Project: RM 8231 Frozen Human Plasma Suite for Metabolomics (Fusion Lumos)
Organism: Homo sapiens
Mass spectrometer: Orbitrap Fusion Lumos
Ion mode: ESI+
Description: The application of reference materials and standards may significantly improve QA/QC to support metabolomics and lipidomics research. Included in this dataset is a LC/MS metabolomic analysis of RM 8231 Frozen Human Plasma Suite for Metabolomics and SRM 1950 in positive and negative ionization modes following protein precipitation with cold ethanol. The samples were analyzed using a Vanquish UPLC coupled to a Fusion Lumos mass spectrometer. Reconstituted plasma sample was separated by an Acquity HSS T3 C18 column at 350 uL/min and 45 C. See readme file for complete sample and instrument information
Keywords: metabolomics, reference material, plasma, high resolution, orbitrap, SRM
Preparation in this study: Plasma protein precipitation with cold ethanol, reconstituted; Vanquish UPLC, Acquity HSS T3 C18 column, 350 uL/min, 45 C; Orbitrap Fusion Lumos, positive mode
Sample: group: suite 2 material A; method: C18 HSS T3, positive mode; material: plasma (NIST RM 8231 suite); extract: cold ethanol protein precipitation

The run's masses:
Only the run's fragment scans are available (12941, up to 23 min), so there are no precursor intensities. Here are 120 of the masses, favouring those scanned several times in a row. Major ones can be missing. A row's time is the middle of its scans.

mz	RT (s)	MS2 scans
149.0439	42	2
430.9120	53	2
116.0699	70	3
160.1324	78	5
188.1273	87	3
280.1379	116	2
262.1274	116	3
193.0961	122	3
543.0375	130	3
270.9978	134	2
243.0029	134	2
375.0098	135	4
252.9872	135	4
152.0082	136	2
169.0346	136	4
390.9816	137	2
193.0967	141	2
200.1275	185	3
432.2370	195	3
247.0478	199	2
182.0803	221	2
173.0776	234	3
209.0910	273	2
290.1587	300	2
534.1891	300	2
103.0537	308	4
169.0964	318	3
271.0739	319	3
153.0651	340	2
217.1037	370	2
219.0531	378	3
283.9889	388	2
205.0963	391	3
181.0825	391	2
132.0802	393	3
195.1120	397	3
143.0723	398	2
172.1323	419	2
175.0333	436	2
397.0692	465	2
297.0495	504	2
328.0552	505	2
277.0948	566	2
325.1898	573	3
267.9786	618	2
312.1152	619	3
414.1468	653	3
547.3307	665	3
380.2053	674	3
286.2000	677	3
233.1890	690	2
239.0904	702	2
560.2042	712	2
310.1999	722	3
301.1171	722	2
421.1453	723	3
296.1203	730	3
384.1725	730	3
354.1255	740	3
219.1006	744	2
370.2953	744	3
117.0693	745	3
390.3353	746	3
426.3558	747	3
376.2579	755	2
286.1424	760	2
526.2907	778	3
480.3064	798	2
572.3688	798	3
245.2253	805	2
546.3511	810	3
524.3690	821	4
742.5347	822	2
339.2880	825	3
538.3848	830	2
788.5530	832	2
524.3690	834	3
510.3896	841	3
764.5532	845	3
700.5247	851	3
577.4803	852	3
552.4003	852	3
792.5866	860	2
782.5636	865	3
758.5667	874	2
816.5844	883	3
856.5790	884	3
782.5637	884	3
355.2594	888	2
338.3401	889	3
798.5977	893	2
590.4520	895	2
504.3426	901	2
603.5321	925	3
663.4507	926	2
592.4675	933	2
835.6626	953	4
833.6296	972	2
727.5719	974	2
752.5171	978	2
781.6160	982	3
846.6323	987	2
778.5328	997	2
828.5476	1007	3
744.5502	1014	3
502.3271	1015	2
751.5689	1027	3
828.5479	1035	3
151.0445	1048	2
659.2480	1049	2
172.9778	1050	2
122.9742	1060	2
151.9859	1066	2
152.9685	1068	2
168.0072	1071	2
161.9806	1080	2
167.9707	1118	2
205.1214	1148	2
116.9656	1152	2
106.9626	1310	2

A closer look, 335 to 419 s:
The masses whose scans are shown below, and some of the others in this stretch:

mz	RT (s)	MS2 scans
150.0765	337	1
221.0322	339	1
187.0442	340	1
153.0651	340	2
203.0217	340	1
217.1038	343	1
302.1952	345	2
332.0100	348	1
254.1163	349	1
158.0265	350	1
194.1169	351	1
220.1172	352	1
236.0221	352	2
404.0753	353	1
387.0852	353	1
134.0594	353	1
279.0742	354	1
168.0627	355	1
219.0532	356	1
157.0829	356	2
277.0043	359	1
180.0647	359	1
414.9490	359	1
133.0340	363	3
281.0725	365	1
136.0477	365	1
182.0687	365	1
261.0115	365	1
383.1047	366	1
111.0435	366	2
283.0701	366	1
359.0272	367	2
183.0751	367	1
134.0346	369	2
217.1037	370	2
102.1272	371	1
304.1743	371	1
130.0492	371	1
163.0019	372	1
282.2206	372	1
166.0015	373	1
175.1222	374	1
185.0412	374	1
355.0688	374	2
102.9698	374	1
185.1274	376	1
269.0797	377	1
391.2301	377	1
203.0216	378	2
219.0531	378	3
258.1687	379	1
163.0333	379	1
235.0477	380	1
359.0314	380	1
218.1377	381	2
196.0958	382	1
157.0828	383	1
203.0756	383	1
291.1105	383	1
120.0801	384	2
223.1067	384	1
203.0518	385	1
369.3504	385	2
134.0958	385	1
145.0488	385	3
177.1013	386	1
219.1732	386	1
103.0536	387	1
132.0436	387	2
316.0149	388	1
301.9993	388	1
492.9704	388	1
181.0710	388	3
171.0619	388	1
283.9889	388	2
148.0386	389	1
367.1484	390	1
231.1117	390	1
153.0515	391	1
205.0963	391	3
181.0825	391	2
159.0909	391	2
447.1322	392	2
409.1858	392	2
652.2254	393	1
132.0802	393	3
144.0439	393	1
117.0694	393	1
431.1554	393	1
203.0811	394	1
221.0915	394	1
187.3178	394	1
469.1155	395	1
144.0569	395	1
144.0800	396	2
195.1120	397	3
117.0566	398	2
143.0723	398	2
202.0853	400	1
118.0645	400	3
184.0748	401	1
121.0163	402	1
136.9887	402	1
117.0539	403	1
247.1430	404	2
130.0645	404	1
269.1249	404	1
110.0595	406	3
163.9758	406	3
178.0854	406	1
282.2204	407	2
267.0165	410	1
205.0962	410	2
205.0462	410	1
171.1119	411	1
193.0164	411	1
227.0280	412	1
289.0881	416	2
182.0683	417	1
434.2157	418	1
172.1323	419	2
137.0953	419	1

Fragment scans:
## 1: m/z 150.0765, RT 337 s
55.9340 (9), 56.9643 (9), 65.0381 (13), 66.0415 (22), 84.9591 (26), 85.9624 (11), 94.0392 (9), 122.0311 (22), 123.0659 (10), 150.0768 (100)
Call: The ion is C6H8N5+.

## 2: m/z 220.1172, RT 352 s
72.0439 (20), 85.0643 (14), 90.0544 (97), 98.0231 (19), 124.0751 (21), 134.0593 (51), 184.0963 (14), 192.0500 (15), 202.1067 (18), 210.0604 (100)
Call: Likely pantothenic acid, CC(C)(CO)C(O)C(=O)NCCC(=O)O (C9H17NO5, [M+H]+). Confidence 0.82.
Peaks:
- m/z 72.0439 C3H6NO+
- m/z 85.0643 C5H9O+
- m/z 90.0544 C3H8NO2+
- m/z 98.0231 C4H4NO2+
- m/z 124.0751 C7H10NO+
- m/z 134.0593 C8H8NO+
- m/z 184.0963 C9H14NO3+ (2 H2O lost)
- m/z 202.1067 C9H16NO4+ (H2O lost)
Chance of each structure for C9H17NO5 [M+H]+:
- pantothenic acid, CC(C)(CO)C(O)C(=O)NCCC(=O)O, p=0.82
- other, p=0.18

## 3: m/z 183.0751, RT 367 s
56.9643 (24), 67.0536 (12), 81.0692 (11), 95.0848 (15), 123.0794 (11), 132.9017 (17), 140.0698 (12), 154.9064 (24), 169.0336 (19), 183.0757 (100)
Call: Losses from the precursor: HNCO to 140.0698. Low-mass fragments fit 140.0698 C7H10NO2+, 81.0692 C6H9+, 67.0536 C5H7+. No formula scored well. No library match.

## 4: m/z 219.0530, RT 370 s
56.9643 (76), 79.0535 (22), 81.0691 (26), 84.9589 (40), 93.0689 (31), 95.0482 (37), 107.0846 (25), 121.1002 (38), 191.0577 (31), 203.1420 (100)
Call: Reads as calcium adduct ion (CaC7H15O5+). This scan alone may not settle the call. Confidence 0.95.

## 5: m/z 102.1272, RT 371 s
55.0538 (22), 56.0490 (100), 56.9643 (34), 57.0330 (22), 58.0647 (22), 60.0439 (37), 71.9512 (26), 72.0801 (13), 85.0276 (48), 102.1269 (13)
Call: Tentative composition C6H16N+.

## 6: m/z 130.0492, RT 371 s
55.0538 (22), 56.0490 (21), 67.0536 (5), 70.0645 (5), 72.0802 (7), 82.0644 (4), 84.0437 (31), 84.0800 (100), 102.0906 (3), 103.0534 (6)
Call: Likely formula C5H7NO3 ([M+H]+, ion C5H8NO3+).

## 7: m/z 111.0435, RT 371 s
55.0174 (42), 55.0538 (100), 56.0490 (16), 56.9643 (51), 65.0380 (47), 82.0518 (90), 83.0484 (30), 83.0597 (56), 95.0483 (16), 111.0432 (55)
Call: The ion is C6H7O2+. May be an in-source fragment.

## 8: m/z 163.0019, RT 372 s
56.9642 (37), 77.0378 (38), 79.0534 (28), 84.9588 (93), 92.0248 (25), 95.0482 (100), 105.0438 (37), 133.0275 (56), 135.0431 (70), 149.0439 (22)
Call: Reads as calcium adduct ion (CaC2H7N2O4+). Confidence 0.62.

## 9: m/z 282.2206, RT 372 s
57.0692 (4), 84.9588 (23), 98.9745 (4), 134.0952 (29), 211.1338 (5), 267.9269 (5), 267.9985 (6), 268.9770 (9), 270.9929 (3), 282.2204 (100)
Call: The ion is C20H28N+.

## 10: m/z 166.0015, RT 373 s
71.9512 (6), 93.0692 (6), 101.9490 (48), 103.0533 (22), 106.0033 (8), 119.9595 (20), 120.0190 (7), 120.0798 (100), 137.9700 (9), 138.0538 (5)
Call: Losses from the precursor: C2H6O to 119.9595. No formula scored well. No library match.

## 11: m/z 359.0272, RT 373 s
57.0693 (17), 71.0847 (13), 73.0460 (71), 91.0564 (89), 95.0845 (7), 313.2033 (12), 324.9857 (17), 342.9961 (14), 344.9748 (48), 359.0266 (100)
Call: Low-mass fragments fit 95.0845 C7H11+, 71.0847 C5H11+, 57.0693 C4H9+. No formula scored well. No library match.

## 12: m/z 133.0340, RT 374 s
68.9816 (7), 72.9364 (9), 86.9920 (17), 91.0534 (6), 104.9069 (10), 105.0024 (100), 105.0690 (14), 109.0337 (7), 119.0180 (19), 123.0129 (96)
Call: Reads as magnesium adduct ion (MgC3H9O4+). Confidence 0.97.

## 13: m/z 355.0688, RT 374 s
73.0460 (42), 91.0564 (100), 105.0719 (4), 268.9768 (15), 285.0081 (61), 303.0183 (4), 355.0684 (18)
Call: Likely siloxane background ion. Confidence 0.95.

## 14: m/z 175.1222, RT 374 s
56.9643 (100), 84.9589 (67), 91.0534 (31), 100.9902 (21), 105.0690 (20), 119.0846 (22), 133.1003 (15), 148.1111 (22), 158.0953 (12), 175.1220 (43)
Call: Likely formula C11H14N2 ([M+H]+, ion C11H15N2+). Some main peaks are unassigned, so the spectrum may be mixed.

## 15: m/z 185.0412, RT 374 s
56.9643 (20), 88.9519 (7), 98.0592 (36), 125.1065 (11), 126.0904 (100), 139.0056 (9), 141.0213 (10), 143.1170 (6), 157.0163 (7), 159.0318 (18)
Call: Tentative composition C6H10NaO5+. This spectrum alone may not be enough to confirm it. Some main peaks are unassigned, so the spectrum may be mixed.

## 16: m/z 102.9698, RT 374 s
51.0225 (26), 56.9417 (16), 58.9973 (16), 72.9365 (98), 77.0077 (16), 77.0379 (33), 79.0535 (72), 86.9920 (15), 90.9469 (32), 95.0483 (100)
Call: No formula scored well. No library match.

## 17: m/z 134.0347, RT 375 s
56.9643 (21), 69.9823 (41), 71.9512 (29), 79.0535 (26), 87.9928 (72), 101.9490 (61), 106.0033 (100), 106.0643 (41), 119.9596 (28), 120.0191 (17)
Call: Losses from the precursor: C2H4 to 106.0033, C2H6O to 87.9928. Low-mass fragments fit 79.0535 C6H7+. No formula scored well. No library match.

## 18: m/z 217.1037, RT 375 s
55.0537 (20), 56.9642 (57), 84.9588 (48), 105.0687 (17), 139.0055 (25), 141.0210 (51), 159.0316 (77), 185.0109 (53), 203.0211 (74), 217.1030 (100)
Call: Tentative composition C8H18NaO5+. This scan alone may not settle the call. Some main peaks are unassigned, so the spectrum may be mixed.

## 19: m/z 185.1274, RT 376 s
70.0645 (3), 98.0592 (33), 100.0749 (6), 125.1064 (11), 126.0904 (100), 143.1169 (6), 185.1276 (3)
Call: Likely N-[3-(2-oxopyrrolidin-1-yl)propyl]acetamide, CC(=O)NCCCN1CCCC1=O (C9H16N2O2, [M+H]+). Confidence 0.78.
Peaks:
- m/z 98.0592 C5H8NO+ (C4H9NO lost)
- m/z 100.0749 C5H10NO+ (C4H7NO lost)
- m/z 125.1064 C7H13N2+ (C2H4O2 lost)
- m/z 126.0904 C7H12NO+ from *CCCN1CCCC1=O
- m/z 143.1169 C7H15N2O+ (C2H2O lost)
- m/z 185.1276 C9H17N2O2+ precursor
Chance of each structure for C9H16N2O2 [M+H]+:
- N-[3-(2-oxopyrrolidin-1-yl)propyl]acetamide, CC(=O)NCCCN1CCCC1=O, p=0.78
- other, p=0.22

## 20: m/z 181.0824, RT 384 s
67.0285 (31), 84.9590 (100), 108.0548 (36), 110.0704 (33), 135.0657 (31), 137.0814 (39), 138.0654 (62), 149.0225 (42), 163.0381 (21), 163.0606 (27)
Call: Tentative composition C8H14NaO3+. This spectrum alone may not be enough to confirm it.

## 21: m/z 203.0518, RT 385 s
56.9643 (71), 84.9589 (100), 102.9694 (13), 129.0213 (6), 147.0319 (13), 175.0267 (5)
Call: Reads as calcium adduct ion (CaC6H15N2OS+). Confidence 0.61.

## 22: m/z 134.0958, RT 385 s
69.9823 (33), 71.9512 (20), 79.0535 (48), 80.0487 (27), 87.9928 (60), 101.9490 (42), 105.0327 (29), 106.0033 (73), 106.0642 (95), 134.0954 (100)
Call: The ion is C9H12N+.

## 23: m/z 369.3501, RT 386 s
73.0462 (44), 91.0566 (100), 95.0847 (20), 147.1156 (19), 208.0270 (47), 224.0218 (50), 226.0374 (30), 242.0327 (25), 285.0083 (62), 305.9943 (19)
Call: The ion is C27H45+. This scan alone may not settle the call. Some main peaks are unassigned, so the spectrum may be mixed.

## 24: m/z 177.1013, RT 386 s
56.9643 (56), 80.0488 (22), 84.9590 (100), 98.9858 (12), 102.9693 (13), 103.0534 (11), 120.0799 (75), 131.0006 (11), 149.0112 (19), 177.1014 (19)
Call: Tentative composition C10H13N2O+. May be an in-source fragment. Some main peaks are unassigned, so the spectrum may be mixed.

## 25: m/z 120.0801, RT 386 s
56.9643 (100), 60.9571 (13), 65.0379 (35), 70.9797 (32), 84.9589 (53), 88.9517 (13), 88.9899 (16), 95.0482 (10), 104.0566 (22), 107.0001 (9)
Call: The ion is C8H10N+. This scan alone may not settle the call. Some main peaks are unassigned, so the spectrum may be mixed.

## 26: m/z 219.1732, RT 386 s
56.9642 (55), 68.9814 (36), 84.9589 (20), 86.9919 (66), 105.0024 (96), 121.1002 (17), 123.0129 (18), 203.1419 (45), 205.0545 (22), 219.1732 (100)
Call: Tentative composition C15H23O+. Some main peaks are unassigned, so the spectrum may be mixed.

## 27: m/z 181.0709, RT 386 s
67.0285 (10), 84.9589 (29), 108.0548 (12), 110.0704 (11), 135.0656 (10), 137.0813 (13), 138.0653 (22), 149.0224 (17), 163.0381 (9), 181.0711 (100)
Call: [M+H]+ of C7H8N4O2; best candidate, uncertain: Theobromine, Cn1cnc2c1c(=O)[nH]c(=O)n2C. Confidence 0.55.
Peaks:
- m/z 67.0285 C3H3N2+
- m/z 108.0548 C5H6N3+ (C2H3NO2 lost)
- m/z 110.0704 C5H8N3+ (C2HNO2 lost)
- m/z 135.0656 C6H7N4+ (CH2O2 lost)
- m/z 137.0813 C6H9N4+ (CO2 lost)
- m/z 138.0653 C6H8N3O+ (HNCO lost)
- m/z 181.0711 C7H9N4O2+ precursor
Chance of each structure for C7H8N4O2 [M+H]+:
- Theobromine, Cn1cnc2c1c(=O)[nH]c(=O)n2C, p=0.55
- 3,7-dimethyl-9H-purine-6,8-dione, Cn1cnc(=O)c2c1[nH]c(=O)n2C, p=0.08
- 1,7-dimethyl-9H-purine-6,8-dione, Cn1cnc2[nH]c(=O)n(C)c2c1=O, p=0.04
- other, p=0.33

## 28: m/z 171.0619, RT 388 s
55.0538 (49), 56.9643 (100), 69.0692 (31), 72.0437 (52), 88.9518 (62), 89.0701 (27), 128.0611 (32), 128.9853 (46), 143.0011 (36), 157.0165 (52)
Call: Tentative composition C6H12NaO4+. Some main peaks are unassigned, so the spectrum may be mixed.

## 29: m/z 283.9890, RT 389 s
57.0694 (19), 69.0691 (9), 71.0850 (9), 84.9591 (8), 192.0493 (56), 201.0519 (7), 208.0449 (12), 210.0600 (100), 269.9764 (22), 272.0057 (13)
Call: Low-mass fragments fit 71.0850 C5H11+, 69.0691 C5H9+, 57.0694 C4H9+. No formula scored well. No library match.

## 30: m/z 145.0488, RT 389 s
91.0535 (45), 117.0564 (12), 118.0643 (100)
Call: Tentative composition C6H9O4+. This scan alone may not settle the call. Some main peaks are unassigned, so the spectrum may be mixed.

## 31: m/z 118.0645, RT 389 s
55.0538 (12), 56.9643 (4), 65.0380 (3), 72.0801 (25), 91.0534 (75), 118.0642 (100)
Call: Tentative composition C8H8N+. Confidence 0.68.
Peaks:
- m/z 65.0380 C5H5+ (C3H3N lost)
- m/z 91.0534 C7H7+ (HCN lost)

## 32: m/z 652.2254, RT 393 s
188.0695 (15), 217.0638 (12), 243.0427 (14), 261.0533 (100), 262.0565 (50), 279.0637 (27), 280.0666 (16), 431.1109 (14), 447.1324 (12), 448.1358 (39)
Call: Ranked ion formulas (unconfirmed): C32H40NNaO10P+, score 0.12. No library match.

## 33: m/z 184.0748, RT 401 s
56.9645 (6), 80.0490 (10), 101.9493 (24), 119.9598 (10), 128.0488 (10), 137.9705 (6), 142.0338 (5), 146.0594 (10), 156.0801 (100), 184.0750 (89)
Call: [M+H-H2O]+ of C12H11NO2; best candidate, uncertain: 3-quinolin-2-ylpropanoic acid, O=C(O)CCc1ccc2ccccc2n1. Confidence 0.63.
Peaks:
- m/z 80.0490 C5H6N+
- m/z 128.0488 C9H6N+ (C3H4O lost)
- m/z 146.0594 C9H8NO+ (C3H2 lost)
- m/z 156.0801 C11H10N+ (CO lost)
- m/z 184.0750 C12H10NO+ precursor
Chance of each structure for C12H11NO2 [M+H-H2O]+:
- 3-quinolin-2-ylpropanoic acid, O=C(O)CCc1ccc2ccccc2n1, p=0.63
- 2-hydroxy-3-quinolin-2-ylpropanal, O=CC(O)Cc1ccc2ccccc2n1, p=0.03
- other, p=0.34

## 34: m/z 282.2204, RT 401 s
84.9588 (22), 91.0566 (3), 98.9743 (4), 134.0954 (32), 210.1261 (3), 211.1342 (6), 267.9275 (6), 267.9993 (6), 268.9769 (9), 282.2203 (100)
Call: The ion is C20H28N+.

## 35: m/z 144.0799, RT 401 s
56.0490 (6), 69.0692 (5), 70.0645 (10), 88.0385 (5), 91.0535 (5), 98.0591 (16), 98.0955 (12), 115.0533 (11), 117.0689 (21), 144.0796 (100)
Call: The ion is C10H10N+. May be an in-source fragment.

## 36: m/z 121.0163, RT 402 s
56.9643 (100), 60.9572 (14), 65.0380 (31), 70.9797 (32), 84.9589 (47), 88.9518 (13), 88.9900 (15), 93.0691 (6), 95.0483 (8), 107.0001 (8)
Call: Reads as calcium adduct ion (CaC2H9O3+). Confidence 0.84.

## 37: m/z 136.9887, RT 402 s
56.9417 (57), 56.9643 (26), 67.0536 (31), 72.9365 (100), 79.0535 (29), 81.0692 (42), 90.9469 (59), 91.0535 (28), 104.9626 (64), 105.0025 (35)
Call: Reads as iron adduct ion (FeC2H9O3+). Confidence 0.97.

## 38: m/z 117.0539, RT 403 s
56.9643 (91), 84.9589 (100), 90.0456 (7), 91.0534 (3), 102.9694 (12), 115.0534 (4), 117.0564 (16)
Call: Tentative composition C5H9O3+. This spectrum alone may not be enough to confirm it. Some main peaks are unassigned, so the spectrum may be mixed.

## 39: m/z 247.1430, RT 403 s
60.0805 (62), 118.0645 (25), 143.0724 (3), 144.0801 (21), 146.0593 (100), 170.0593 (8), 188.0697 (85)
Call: Neutral formula C14H18N2O2 ([M+H]+); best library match Hypaphorine, SMILES c12ccccc1[nH]cc2CC(C(=O)[O-])[N+](C)(C)C.
Peaks:
- m/z 60.0805 C3H10N+ protonated trimethylamine
- m/z 118.0645 C8H8N+ from *c1c[nH]c2ccccc12
- m/z 144.0801 C10H10N+
- m/z 146.0593 C9H8NO+
- m/z 170.0593 C11H8NO+
- m/z 188.0697 C11H10NO2+ (C3H9N lost)

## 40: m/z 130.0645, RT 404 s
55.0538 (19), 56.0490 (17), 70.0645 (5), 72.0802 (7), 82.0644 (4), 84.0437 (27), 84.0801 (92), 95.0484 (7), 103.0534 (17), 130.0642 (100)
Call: Tentative composition C9H8N+.

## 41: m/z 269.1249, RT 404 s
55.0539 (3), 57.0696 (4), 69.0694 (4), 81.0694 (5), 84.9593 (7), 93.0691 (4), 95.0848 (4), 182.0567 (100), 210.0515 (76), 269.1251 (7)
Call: Comes out with scan 39, and the two masses fit one molecule, C14H18N2O2, as [M+H]+ there and [M+Na]+ here. Likely Hypaphorine, C[N+](C)(C)C(Cc1c[nH]c2ccccc12)C(=O)O (C14H18N2O2, [M+Na]+). Confidence 0.78.
Peaks:
- m/z 57.0696 C4H9+
- m/z 69.0694 C5H9+
- m/z 81.0694 C6H9+
- m/z 93.0691 C7H9+
- m/z 182.0567 C10H9NNaO+ (C4H9NO lost)
- m/z 210.0515 C11H9NNaO2+ (C3H9N lost)
- m/z 269.1251 C14H18N2NaO2+ precursor
Chance of each structure:
- Hypaphorine, C[N+](C)(C)C(Cc1c[nH]c2ccccc12)C(=O)O as [M+Na]+, p=0.78
- 3-(1H-indol-3-yl)-2-(propylamino)propanoic acid, CCCNC(Cc1c[nH]c2ccccc12)C(=O)O as [M+Na]+, p=0.07
- other, p=0.15

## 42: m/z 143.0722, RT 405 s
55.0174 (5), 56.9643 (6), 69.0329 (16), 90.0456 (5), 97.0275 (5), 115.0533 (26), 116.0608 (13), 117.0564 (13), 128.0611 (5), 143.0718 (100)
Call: Losses from the precursor: HCN to 116.0608. Low-mass fragments fit 115.0533 C9H7+. No formula scored well. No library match.

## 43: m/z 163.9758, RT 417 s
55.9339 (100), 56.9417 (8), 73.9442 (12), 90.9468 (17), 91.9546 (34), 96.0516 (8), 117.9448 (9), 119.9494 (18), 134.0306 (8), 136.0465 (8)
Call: Likely inorganic or metal-containing ion. Confidence 0.80.

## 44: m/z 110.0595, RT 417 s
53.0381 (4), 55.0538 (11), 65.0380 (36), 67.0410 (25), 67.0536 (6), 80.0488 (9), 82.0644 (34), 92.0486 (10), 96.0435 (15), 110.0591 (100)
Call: The ion is C6H8NO+. Confidence 1.00.
Peaks:
- m/z 53.0381 C4H5+ (C2H3NO lost)
- m/z 55.0538 C4H7+ (C2HNO lost)
- m/z 65.0380 C5H5+ (CH3NO lost)
- m/z 67.0536 C5H7+ (HNCO lost)
- m/z 80.0488 C5H6N+ (CH2O lost)
- m/z 82.0644 C5H8N+ (CO lost)
- m/z 92.0486 C6H6N+ (H2O lost)
- m/z 96.0435 C5H6NO+ (CH2 lost)
- m/z 110.0591 C6H8NO+ precursor

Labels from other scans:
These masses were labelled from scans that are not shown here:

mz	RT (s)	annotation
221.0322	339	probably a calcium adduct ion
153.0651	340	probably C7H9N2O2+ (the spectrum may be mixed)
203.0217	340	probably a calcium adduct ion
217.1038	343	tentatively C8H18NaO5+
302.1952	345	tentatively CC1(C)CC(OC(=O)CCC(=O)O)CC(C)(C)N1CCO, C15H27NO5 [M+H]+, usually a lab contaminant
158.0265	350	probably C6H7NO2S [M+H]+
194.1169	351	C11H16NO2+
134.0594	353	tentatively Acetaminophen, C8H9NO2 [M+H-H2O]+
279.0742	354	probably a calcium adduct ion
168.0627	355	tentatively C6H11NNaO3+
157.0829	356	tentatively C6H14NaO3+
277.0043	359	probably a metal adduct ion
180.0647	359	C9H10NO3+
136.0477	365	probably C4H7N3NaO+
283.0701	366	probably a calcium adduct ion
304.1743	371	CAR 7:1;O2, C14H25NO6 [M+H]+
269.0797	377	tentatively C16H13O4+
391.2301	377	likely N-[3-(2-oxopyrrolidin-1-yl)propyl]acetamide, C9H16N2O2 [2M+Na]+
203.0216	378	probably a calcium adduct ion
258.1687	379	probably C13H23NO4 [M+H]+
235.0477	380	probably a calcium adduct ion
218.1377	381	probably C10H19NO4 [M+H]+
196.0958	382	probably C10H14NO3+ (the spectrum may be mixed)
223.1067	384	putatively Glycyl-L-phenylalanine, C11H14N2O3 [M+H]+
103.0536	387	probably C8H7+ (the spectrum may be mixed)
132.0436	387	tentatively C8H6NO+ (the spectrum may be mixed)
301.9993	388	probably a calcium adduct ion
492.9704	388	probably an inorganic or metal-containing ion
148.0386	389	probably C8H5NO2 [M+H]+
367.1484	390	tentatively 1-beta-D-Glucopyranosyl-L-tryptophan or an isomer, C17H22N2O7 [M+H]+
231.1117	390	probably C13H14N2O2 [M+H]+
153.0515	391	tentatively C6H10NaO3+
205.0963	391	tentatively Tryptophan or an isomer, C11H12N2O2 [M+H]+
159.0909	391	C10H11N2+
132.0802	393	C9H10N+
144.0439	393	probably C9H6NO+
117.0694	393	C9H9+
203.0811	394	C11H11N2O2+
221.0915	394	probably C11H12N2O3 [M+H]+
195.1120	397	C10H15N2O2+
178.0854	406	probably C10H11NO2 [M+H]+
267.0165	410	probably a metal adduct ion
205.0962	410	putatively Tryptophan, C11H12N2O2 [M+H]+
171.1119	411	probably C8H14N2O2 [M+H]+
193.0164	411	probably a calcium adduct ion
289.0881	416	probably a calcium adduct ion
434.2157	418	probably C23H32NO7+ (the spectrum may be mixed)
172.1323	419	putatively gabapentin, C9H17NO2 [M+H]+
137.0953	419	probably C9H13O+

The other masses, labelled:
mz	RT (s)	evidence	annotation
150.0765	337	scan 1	probably C6H8N5+
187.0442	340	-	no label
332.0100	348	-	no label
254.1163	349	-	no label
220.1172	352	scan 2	likely pantothenic acid, C9H17NO5 [M+H]+
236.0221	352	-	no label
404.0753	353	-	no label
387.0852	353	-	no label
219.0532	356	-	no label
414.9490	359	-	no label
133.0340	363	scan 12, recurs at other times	probably a magnesium adduct ion (perhaps background, or a peak's tail)
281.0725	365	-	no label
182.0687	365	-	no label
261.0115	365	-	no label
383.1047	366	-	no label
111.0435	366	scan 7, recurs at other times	probably C6H7O2+ (perhaps background, or a peak's tail)
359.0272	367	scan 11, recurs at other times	no label (perhaps background, or a peak's tail)
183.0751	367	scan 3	no label
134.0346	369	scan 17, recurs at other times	no label (perhaps background, or a peak's tail)
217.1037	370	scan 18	tentatively C8H18NaO5+ (the spectrum may be mixed)
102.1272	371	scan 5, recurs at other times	tentatively C6H16N+ (perhaps background, or a peak's tail)
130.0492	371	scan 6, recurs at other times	probably C5H7NO3 [M+H]+ (perhaps background, or a peak's tail)
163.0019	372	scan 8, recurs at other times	probably a calcium adduct ion (perhaps background, or a peak's tail)
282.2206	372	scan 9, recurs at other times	probably C20H28N+ (perhaps background, or a peak's tail)
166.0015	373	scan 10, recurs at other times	no label (perhaps background, or a peak's tail)
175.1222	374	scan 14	probably C11H14N2 [M+H]+ (the spectrum may be mixed)
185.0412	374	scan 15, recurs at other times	tentatively C6H10NaO5+ (the spectrum may be mixed) (perhaps background, or a peak's tail)
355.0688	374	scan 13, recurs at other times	probably a siloxane background ion (perhaps background, or a peak's tail)
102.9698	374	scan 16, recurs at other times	no label (perhaps background, or a peak's tail)
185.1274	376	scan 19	likely N-[3-(2-oxopyrrolidin-1-yl)propyl]acetamide, C9H16N2O2 [M+H]+
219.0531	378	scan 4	probably a calcium adduct ion
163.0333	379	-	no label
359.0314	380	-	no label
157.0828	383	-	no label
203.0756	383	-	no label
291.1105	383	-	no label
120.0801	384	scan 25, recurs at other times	probably C8H10N+ (the spectrum may be mixed) (perhaps background, or a peak's tail)
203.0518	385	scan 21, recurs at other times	probably a calcium adduct ion (perhaps background, or a peak's tail)
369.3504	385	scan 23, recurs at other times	probably C27H45+ (the spectrum may be mixed) (perhaps background, or a peak's tail)
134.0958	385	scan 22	probably C9H12N+
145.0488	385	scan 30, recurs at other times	tentatively C6H9O4+ (the spectrum may be mixed) (perhaps background, or a peak's tail)
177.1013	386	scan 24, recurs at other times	tentatively C10H13N2O+ (the spectrum may be mixed) (perhaps background, or a peak's tail)
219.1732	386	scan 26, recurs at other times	tentatively C15H23O+ (the spectrum may be mixed) (perhaps background, or a peak's tail)
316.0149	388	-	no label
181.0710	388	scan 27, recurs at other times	tentatively Theobromine, C7H8N4O2 [M+H]+ (perhaps background, or a peak's tail)
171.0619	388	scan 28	tentatively C6H12NaO4+ (the spectrum may be mixed)
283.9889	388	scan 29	no label
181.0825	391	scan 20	tentatively C8H14NaO3+
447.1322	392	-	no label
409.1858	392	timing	probably [2M+H]+ of the molecule that gives 205.0963 (tentatively Tryptophan or an isomer)
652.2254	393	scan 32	no label
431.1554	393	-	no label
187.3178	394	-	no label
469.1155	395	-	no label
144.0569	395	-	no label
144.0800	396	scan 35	probably C10H10N+
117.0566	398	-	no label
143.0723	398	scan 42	no label
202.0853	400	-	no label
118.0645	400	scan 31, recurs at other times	tentatively C8H8N+ (perhaps background, or a peak's tail)
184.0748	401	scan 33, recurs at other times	tentatively 3-quinolin-2-ylpropanoic acid, C12H11NO2 [M+H-H2O]+ (perhaps background, or a peak's tail)
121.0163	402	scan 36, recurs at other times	probably a calcium adduct ion (perhaps background, or a peak's tail)
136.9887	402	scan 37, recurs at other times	probably an iron adduct ion (perhaps background, or a peak's tail)
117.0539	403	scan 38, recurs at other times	tentatively C5H9O3+ (the spectrum may be mixed) (perhaps background, or a peak's tail)
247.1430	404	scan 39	putatively Hypaphorine, C14H18N2O2 [M+H]+
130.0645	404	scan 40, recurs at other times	tentatively C9H8N+ (perhaps background, or a peak's tail)
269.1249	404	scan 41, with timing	probably [M+Na]+ of the molecule that gives 247.1430 (putatively Hypaphorine)
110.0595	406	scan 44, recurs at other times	C6H8NO+ (perhaps background, or a peak's tail)
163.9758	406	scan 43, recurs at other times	probably an inorganic or metal-containing ion (perhaps background, or a peak's tail)
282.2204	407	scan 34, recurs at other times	probably C20H28N+ (perhaps background, or a peak's tail)
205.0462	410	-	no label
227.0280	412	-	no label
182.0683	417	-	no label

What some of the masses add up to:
- At 391 s, 2 masses probably come from one molecule, tentatively Tryptophan or an isomer (C11H12N2O2): 205.0963 [M+H]+ and 409.1858 [2M+H]+.
- At 404 s, 2 masses probably come from one molecule, putatively Hypaphorine (C14H18N2O2): 247.1430 [M+H]+ and 269.1249 [M+Na]+.